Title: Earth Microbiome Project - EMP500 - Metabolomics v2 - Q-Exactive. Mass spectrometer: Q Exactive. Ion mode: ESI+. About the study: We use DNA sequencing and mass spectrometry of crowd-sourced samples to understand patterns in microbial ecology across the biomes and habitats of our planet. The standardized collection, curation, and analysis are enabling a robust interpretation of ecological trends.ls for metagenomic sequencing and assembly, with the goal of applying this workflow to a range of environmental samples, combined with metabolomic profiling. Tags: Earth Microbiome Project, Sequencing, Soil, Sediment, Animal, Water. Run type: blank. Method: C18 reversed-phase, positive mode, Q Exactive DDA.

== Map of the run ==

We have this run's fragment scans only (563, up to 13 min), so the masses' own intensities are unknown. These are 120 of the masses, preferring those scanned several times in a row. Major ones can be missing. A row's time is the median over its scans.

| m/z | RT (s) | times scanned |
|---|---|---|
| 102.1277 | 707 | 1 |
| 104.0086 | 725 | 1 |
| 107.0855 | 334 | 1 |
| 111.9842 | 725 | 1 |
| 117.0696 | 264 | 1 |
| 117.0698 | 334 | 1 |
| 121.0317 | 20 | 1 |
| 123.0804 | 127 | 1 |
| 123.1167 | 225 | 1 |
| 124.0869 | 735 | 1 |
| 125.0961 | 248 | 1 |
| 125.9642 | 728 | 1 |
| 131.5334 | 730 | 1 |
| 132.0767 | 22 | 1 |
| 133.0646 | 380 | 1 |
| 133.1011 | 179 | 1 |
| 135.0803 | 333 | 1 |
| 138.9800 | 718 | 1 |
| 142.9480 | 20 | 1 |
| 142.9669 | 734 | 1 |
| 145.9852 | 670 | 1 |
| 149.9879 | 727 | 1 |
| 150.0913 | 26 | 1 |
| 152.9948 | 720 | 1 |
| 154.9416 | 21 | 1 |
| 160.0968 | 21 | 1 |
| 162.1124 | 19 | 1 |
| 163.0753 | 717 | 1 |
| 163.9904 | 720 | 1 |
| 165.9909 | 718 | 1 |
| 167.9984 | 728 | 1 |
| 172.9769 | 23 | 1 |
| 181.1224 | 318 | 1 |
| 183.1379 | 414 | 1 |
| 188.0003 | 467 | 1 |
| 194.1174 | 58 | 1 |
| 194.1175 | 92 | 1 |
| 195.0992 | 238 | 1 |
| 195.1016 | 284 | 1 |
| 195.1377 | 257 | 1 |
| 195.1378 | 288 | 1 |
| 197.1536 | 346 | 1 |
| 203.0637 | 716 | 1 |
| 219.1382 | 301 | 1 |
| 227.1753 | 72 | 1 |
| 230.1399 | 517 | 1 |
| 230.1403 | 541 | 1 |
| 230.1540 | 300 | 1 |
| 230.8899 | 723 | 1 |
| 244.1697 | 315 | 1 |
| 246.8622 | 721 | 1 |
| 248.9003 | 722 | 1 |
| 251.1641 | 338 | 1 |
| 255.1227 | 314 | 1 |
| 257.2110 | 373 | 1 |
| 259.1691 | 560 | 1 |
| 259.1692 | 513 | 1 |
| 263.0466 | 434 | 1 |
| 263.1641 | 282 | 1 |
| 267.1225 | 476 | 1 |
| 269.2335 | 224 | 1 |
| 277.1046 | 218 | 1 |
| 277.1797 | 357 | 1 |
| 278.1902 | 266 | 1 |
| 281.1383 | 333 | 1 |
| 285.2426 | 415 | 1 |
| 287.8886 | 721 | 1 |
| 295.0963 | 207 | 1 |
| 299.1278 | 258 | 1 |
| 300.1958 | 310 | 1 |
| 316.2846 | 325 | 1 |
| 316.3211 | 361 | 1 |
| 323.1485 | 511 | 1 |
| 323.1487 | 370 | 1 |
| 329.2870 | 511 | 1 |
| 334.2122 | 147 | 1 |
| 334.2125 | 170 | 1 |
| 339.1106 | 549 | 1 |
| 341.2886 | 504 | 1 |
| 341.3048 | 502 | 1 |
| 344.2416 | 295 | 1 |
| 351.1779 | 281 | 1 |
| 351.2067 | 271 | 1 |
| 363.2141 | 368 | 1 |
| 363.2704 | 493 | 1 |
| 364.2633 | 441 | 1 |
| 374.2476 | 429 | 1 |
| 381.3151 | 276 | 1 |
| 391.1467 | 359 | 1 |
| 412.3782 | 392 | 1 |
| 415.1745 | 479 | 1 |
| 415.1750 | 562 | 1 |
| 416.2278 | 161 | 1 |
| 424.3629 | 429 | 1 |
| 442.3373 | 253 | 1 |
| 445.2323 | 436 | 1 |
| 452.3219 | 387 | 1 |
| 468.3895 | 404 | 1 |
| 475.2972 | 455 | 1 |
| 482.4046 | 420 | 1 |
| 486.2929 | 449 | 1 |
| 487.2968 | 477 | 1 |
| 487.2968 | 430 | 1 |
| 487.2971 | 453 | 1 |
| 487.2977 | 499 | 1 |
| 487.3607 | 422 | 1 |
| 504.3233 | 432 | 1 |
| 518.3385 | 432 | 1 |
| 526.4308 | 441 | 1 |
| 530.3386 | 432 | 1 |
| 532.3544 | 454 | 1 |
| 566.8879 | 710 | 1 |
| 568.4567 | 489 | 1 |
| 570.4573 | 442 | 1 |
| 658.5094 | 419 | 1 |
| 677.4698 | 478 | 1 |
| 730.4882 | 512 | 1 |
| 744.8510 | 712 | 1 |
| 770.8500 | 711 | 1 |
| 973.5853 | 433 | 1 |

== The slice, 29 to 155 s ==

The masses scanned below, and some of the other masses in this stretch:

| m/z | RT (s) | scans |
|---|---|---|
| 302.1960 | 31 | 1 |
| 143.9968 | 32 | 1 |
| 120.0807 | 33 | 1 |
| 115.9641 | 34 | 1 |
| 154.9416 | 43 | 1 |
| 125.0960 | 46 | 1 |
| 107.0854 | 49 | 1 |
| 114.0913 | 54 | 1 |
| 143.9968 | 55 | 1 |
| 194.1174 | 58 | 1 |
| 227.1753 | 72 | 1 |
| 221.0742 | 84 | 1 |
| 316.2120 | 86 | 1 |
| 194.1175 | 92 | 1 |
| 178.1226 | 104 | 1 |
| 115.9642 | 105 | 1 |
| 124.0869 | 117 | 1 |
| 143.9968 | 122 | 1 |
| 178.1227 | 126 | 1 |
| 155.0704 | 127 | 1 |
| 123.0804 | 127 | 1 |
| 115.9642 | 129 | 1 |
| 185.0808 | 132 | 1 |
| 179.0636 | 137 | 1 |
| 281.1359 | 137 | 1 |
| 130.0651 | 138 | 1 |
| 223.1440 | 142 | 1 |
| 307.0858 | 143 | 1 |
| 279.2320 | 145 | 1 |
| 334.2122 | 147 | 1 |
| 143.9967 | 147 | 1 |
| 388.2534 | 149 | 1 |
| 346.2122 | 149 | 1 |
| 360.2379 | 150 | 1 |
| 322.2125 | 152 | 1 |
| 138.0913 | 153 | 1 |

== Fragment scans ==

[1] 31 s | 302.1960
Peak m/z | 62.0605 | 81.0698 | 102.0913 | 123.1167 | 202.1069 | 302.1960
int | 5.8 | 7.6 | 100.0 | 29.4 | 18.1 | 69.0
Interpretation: Likely formula C15H27NO5 ([M+H]+, ion C15H28NO5+). Estimated probability 0.86.
Assigned peaks:
62.0605 = C2H8NO+
81.0698 = C6H9+
102.0913 = C5H12NO+
123.1167 = C9H15+
202.1069 = C9H16NO4+
302.1960 = precursor
Candidates for C15H27NO5 [M+H]+, with the chance of each:
CC1(C)CC(OC(=O)CCC(=O)O)CC(C)(C)N1CCO 0.58
other 0.42

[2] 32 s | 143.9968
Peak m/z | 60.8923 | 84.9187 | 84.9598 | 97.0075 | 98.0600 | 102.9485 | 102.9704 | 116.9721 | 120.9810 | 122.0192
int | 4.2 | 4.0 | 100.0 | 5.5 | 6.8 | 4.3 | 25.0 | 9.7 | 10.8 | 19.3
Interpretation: Reads as inorganic or metal-containing ion. Estimated probability 0.80.

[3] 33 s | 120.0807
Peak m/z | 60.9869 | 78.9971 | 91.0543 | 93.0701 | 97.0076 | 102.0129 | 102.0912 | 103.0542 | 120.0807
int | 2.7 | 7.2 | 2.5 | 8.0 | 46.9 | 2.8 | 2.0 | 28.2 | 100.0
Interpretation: Composition C8H10N+; not identified further.

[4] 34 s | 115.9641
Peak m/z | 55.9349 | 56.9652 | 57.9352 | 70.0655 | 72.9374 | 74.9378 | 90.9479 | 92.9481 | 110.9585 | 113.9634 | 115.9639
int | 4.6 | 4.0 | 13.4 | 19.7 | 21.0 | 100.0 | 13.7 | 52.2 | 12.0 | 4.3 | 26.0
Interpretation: Reads as inorganic or metal-containing ion. Estimated probability 0.80.

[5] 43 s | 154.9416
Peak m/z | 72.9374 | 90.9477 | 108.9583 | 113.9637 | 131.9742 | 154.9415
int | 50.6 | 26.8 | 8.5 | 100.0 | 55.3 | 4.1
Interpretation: Reads as inorganic or metal-containing ion. Estimated probability 0.80.

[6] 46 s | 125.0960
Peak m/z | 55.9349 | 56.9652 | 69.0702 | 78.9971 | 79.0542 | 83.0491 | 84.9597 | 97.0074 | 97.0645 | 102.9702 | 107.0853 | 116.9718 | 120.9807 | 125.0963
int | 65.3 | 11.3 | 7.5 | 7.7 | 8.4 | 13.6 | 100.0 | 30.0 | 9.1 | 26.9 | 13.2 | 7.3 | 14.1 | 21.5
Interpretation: Composition C8H13O+; not identified further. This scan alone may not settle the call. Some main peaks are unassigned, so the spectrum may be mixed.

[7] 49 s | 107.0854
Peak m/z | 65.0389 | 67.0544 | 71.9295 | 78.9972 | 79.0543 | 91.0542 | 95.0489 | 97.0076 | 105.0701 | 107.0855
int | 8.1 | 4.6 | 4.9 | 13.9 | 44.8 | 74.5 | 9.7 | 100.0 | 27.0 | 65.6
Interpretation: Composition C8H11+; not identified further.

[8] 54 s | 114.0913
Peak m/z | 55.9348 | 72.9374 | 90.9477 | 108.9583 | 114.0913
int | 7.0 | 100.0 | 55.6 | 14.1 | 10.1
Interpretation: Best ion formula, uncertain: C6H12NO+. Some main peaks are unassigned, so the spectrum may be mixed.

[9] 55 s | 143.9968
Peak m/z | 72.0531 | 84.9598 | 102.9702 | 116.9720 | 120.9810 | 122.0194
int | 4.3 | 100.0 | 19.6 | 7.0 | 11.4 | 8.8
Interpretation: Reads as inorganic or metal-containing ion. Estimated probability 0.80.

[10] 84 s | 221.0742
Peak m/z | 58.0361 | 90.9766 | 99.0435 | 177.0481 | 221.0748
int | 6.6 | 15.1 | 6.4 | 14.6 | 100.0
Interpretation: Best ion formula, uncertain: C11H13N2OS+.

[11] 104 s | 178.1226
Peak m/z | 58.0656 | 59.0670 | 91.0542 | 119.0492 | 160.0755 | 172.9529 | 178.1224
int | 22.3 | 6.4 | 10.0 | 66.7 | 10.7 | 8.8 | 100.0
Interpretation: Composition C11H16NO+; not identified further. Estimated probability 1.00.
Assigned peaks:
58.0656 = C3H8N+
91.0542 = C7H7+ (C4H9NO lost)
119.0492 = C8H7O+ (C3H9N lost)
178.1224 = precursor
Candidates for C11H16NO [M]+, with the chance of each:
(3-formylphenyl)methyl-trimethylazanium, C[N+](C)(C)Cc1cccc(C=O)c1 0.34
(2-formylphenyl)methyl-trimethylazanium, C[N+](C)(C)Cc1ccccc1C=O 0.27
trimethyl(phenacyl)azanium, C[N+](C)(C)CC(=O)c1ccccc1 0.16
(4-formylphenyl)methyl-trimethylazanium, C[N+](C)(C)Cc1ccc(C=O)cc1 0.04
other 0.19

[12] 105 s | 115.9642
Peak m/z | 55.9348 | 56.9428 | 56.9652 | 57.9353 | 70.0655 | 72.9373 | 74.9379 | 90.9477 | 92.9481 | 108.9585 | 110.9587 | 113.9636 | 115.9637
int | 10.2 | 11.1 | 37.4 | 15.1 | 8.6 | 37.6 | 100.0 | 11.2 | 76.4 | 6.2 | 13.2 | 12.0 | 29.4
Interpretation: Reads as inorganic or metal-containing ion. Estimated probability 0.80.

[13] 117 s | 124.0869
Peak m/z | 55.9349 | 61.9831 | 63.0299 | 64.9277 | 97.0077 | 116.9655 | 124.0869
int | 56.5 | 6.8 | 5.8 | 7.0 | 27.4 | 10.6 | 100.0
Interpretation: Best ion formula, uncertain: C6H10N3+. This scan alone may not settle the call.

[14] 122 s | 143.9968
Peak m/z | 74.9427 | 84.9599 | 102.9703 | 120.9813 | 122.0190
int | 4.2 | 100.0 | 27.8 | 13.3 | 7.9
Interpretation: Reads as inorganic or metal-containing ion. Estimated probability 0.80.

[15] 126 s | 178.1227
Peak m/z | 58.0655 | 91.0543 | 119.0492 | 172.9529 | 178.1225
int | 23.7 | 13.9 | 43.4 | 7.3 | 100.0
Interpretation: Composition C11H16NO+; not identified further. Estimated probability 1.00. Class: Benzene and substituted derivatives.
Assigned peaks:
58.0655 = C3H8N+
91.0543 = C7H7+ (C4H9NO lost)
119.0492 = C8H7O+ (C3H9N lost)
178.1225 = precursor
Candidates for C11H16NO [M]+, with the chance of each:
(3-formylphenyl)methyl-trimethylazanium, C[N+](C)(C)Cc1cccc(C=O)c1 0.34
(2-formylphenyl)methyl-trimethylazanium, C[N+](C)(C)Cc1ccccc1C=O 0.27
trimethyl(phenacyl)azanium, C[N+](C)(C)CC(=O)c1ccccc1 0.16
(4-formylphenyl)methyl-trimethylazanium, C[N+](C)(C)Cc1ccc(C=O)cc1 0.04
other 0.19

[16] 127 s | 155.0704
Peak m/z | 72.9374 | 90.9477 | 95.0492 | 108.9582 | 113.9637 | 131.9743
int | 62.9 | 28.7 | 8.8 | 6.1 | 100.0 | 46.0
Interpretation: Composition C8H11O3+; not identified further. Some main peaks are unassigned, so the spectrum may be mixed.

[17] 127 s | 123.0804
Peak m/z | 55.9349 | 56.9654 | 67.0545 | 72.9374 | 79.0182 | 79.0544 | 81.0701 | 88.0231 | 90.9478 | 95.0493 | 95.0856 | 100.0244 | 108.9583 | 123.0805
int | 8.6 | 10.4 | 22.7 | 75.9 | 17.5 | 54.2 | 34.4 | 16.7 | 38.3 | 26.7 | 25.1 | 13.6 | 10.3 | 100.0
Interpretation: Likely formula C8H10O ([M+H]+, ion C8H11O+). Estimated probability 0.96.
Assigned peaks:
67.0545 = C5H7+ (C3H4O lost)
79.0182 = C5H3O+ (C3H8 lost)
79.0544 = C6H7+ (C2H4O lost)
81.0701 = C6H9+ (C2H2O lost)
95.0493 = C6H7O+ (C2H4 lost)
95.0856 = C7H11+ (CO lost)
123.0805 = precursor

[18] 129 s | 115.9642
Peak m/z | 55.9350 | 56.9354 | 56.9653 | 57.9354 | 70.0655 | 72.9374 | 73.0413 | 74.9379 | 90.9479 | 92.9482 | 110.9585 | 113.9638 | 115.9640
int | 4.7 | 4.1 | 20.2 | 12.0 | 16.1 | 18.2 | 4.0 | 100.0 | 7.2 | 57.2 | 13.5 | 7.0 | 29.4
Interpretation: Reads as inorganic or metal-containing ion. Estimated probability 0.80.

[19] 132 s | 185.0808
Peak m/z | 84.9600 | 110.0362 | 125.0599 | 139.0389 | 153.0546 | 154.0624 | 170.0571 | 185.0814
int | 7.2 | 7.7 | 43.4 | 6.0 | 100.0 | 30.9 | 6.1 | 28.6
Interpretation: [M+H]+, C9H12O4, COc1cc(O)cc(OC)c1OC, 3,4,5-Trimethoxyphenol [level 2]. Compound class: Phenols.
Assigned peaks:
125.0599 = C7H9O2+ (C2H4O2 lost)
139.0389 = C7H7O3+ (C2H6O lost)
153.0546 = C8H9O3+ (CH4O lost)
154.0624 = C8H10O3+•
185.0814 = precursor

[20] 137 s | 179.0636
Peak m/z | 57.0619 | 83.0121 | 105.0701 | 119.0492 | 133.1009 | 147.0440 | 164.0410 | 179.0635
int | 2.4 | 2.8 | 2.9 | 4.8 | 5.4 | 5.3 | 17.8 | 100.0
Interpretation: By mass alone: 105.0701 C8H9+.

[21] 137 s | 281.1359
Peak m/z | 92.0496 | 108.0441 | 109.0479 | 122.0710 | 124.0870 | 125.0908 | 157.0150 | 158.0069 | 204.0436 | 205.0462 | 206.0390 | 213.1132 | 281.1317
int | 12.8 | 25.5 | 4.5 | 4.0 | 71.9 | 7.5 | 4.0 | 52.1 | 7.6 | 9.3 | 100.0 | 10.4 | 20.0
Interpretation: By mass alone: 124.0870 C6H10N3+, 108.0441 C6H6NO+, 92.0496 C6H6N+.

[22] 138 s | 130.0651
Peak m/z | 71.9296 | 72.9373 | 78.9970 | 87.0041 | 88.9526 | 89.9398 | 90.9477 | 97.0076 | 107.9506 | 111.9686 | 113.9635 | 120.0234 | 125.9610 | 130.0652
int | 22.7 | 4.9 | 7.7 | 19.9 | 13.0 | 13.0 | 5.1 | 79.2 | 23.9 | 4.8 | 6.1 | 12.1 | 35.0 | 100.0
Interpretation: Best ion formula, uncertain: C9H8N+. Some main peaks are unassigned, so the spectrum may be mixed.

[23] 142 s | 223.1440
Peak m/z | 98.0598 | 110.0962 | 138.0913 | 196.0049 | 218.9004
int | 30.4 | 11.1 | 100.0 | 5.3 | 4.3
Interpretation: Composition C12H19N2O2+; not identified further. Estimated probability 0.99.
Assigned peaks:
98.0598 = C5H8NO+
110.0962 = C7H12N+
138.0913 = C8H12NO+ (C4H7NO lost)

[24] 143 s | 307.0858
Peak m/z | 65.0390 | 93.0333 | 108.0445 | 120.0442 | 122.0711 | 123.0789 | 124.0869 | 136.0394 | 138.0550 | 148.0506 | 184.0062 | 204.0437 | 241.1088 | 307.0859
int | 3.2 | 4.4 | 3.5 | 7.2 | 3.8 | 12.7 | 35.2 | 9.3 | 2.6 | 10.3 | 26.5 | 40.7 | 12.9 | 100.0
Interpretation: [M+H]+ of C13H14N4O3S, probably Cc1cc(C)nc(NS(=O)(=O)c2ccc(NC=O)cc2)n1. Estimated probability 0.73. Class: Benzene and substituted derivatives.
Assigned peaks:
65.0390 = C5H5+
93.0333 = C6H5O+
108.0445 = C6H6NO+
120.0442 = C7H6NO+ (*c1ccc(NC=O)cc1)
122.0711 = C6H8N3+ (*Nc1nc(C)cc(C)n1)
123.0789 = C6H9N3+•
124.0869 = C6H10N3+ (*Nc1nc(C)cc(C)n1)
136.0394 = C7H6NO2+
138.0550 = C7H8NO2+
148.0506 = C7H6N3O+
184.0062 = C7H6NO3S+ (*S(=O)(=O)c1ccc(NC=O)cc1)
204.0437 = C6H10N3O3S+
241.1088 = C13H13N4O+ (H2O2S lost)
307.0859 = precursor
Candidates for C13H14N4O3S [M+H]+, with the chance of each:
Cc1cc(C)nc(NS(=O)(=O)c2ccc(NC=O)cc2)n1 0.73
other 0.27

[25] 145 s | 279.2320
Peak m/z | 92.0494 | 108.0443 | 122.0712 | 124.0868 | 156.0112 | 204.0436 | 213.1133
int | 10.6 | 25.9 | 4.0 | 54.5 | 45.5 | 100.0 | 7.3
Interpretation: Composition C18H31O2+; not identified further. This scan alone may not settle the call. Some main peaks are unassigned, so the spectrum may be mixed.

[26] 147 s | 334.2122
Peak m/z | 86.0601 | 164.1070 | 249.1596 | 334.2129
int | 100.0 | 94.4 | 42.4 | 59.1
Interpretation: Likely formula C18H27N3O3 ([M+H]+, ion C18H28N3O3+). Estimated probability 0.82.
Assigned peaks:
86.0601 = C4H8NO+
164.1070 = C10H14NO+
249.1596 = C14H21N2O2+ (C4H7NO lost)
334.2129 = precursor

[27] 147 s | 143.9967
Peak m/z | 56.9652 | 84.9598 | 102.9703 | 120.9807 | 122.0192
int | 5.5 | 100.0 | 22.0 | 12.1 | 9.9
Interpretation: Reads as inorganic or metal-containing ion. Estimated probability 0.80.

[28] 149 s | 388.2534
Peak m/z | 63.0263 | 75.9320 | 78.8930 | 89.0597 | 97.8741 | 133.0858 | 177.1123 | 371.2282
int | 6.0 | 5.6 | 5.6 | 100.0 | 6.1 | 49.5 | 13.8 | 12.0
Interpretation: [M+NH4]+ of C16H34O9, probably Octaethylene glycol, OCCOCCOCCOCCOCCOCCOCCOCCO. Estimated probability 0.89. Class: Organooxygen compounds.
Assigned peaks:
89.0597 = C4H9O2+ (*CCOCCO)
133.0858 = C6H13O3+ (*CCOCCOCCO)
177.1123 = C8H17O4+ (*CCOCCOCCOCCO)
371.2282 = C16H35O9+ (NH3 lost)
Candidates for C16H34O9 [M+NH4]+, with the chance of each:
Octaethylene glycol, OCCOCCOCCOCCOCCOCCOCCOCCO 0.89
other 0.11

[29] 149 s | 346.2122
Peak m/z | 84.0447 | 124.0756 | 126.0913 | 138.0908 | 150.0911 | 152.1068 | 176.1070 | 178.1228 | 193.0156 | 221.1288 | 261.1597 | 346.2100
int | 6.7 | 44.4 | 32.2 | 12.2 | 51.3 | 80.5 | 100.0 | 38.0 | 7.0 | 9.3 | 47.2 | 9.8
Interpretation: Best ion formula, uncertain: C19H28N3O3+. Estimated probability 0.60.
Assigned peaks:
84.0447 = C4H6NO+
124.0756 = C7H10NO+
126.0913 = C7H12NO+
138.0908 = C8H12NO+
150.0911 = C9H12NO+
152.1068 = C9H14NO+
176.1070 = C11H14NO+
178.1228 = C11H16NO+
221.1288 = C12H17N2O2+
261.1597 = C15H21N2O2+ (C4H7NO lost)
346.2100 = precursor

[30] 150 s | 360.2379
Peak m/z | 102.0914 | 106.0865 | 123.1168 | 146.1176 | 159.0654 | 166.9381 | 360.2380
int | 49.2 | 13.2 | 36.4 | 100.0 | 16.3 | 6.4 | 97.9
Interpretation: Composition C18H34NO6+; not identified further. Estimated probability 0.99.
Assigned peaks:
102.0914 = C5H12NO+
106.0865 = C4H12NO2+
123.1168 = C9H15+
146.1176 = C7H16NO2+
159.0654 = C7H11O4+
360.2380 = precursor

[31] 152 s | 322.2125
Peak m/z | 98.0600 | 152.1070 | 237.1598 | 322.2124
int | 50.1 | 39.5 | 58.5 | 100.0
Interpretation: Likely formula C17H27N3O3 ([M+H]+, ion C17H28N3O3+). Estimated probability 0.73.
Assigned peaks:
98.0600 = C5H8NO+
152.1070 = C9H14NO+
237.1598 = C13H21N2O2+ (C4H7NO lost)
322.2124 = precursor

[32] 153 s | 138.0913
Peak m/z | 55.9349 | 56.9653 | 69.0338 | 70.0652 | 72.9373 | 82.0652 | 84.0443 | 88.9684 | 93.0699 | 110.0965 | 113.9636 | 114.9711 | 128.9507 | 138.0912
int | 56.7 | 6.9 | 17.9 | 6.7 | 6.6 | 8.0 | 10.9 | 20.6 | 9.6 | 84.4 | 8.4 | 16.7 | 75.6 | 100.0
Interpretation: Composition C8H12NO+; not identified further.

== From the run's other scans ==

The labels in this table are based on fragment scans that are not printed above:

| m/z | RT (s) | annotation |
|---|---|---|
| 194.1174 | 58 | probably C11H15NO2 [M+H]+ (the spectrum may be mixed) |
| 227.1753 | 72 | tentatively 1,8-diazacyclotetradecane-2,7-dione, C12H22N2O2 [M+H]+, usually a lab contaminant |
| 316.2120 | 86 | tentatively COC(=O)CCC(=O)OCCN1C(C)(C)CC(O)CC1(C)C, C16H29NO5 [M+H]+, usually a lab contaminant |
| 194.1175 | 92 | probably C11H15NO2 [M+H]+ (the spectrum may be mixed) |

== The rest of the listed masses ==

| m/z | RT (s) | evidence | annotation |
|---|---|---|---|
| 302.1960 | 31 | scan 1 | probably C15H27NO5 [M+H]+ |
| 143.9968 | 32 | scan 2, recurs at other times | probably an inorganic or metal-containing ion (perhaps background, or a peak's tail) |
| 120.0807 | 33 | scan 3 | probably C8H10N+ |
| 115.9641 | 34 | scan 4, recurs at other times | probably an inorganic or metal-containing ion (perhaps background, or a peak's tail) |
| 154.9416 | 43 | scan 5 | probably an inorganic or metal-containing ion |
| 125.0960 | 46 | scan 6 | probably C8H13O+ (the spectrum may be mixed) |
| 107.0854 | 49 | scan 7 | probably C8H11+ |
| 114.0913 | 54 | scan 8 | tentatively C6H12NO+ (the spectrum may be mixed) |
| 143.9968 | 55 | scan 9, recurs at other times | probably an inorganic or metal-containing ion (perhaps background, or a peak's tail) |
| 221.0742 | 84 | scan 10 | tentatively C11H13N2OS+ |
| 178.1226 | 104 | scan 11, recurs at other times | C11H16NO+ (perhaps background, or a peak's tail) |
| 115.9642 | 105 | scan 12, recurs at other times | probably an inorganic or metal-containing ion (perhaps background, or a peak's tail) |
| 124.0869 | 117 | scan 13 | tentatively C6H10N3+ |
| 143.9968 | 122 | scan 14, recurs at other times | probably an inorganic or metal-containing ion (perhaps background, or a peak's tail) |
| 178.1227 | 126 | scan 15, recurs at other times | C11H16NO+ (perhaps background, or a peak's tail) |
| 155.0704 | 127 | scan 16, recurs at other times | probably C8H11O3+ (the spectrum may be mixed) (perhaps background, or a peak's tail) |
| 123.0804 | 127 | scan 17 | probably C8H10O [M+H]+ |
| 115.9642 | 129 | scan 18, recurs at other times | probably an inorganic or metal-containing ion (perhaps background, or a peak's tail) |
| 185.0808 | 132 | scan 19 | putatively 3,4,5-Trimethoxyphenol, C9H12O4 [M+H]+ |
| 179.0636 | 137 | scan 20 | no label |
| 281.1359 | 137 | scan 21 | no label |
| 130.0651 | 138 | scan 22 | tentatively C9H8N+ (the spectrum may be mixed) |
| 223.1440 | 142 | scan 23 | C12H19N2O2+ |
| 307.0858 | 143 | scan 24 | likely Cc1cc(C)nc(NS(=O)(=O)c2ccc(NC=O)cc2)n1, C13H14N4O3S [M+H]+ |
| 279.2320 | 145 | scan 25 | probably C18H31O2+ (the spectrum may be mixed) |
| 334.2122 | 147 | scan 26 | probably C18H27N3O3 [M+H]+ |
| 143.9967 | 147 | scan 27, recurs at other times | probably an inorganic or metal-containing ion (perhaps background, or a peak's tail) |
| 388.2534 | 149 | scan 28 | likely Octaethylene glycol, C16H34O9 [M+NH4]+, usually a lab contaminant |
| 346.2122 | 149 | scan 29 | tentatively C19H28N3O3+ |
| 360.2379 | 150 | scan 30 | C18H34NO6+ |
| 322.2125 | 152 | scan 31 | probably C17H27N3O3 [M+H]+ |
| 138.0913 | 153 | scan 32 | probably C8H12NO+ |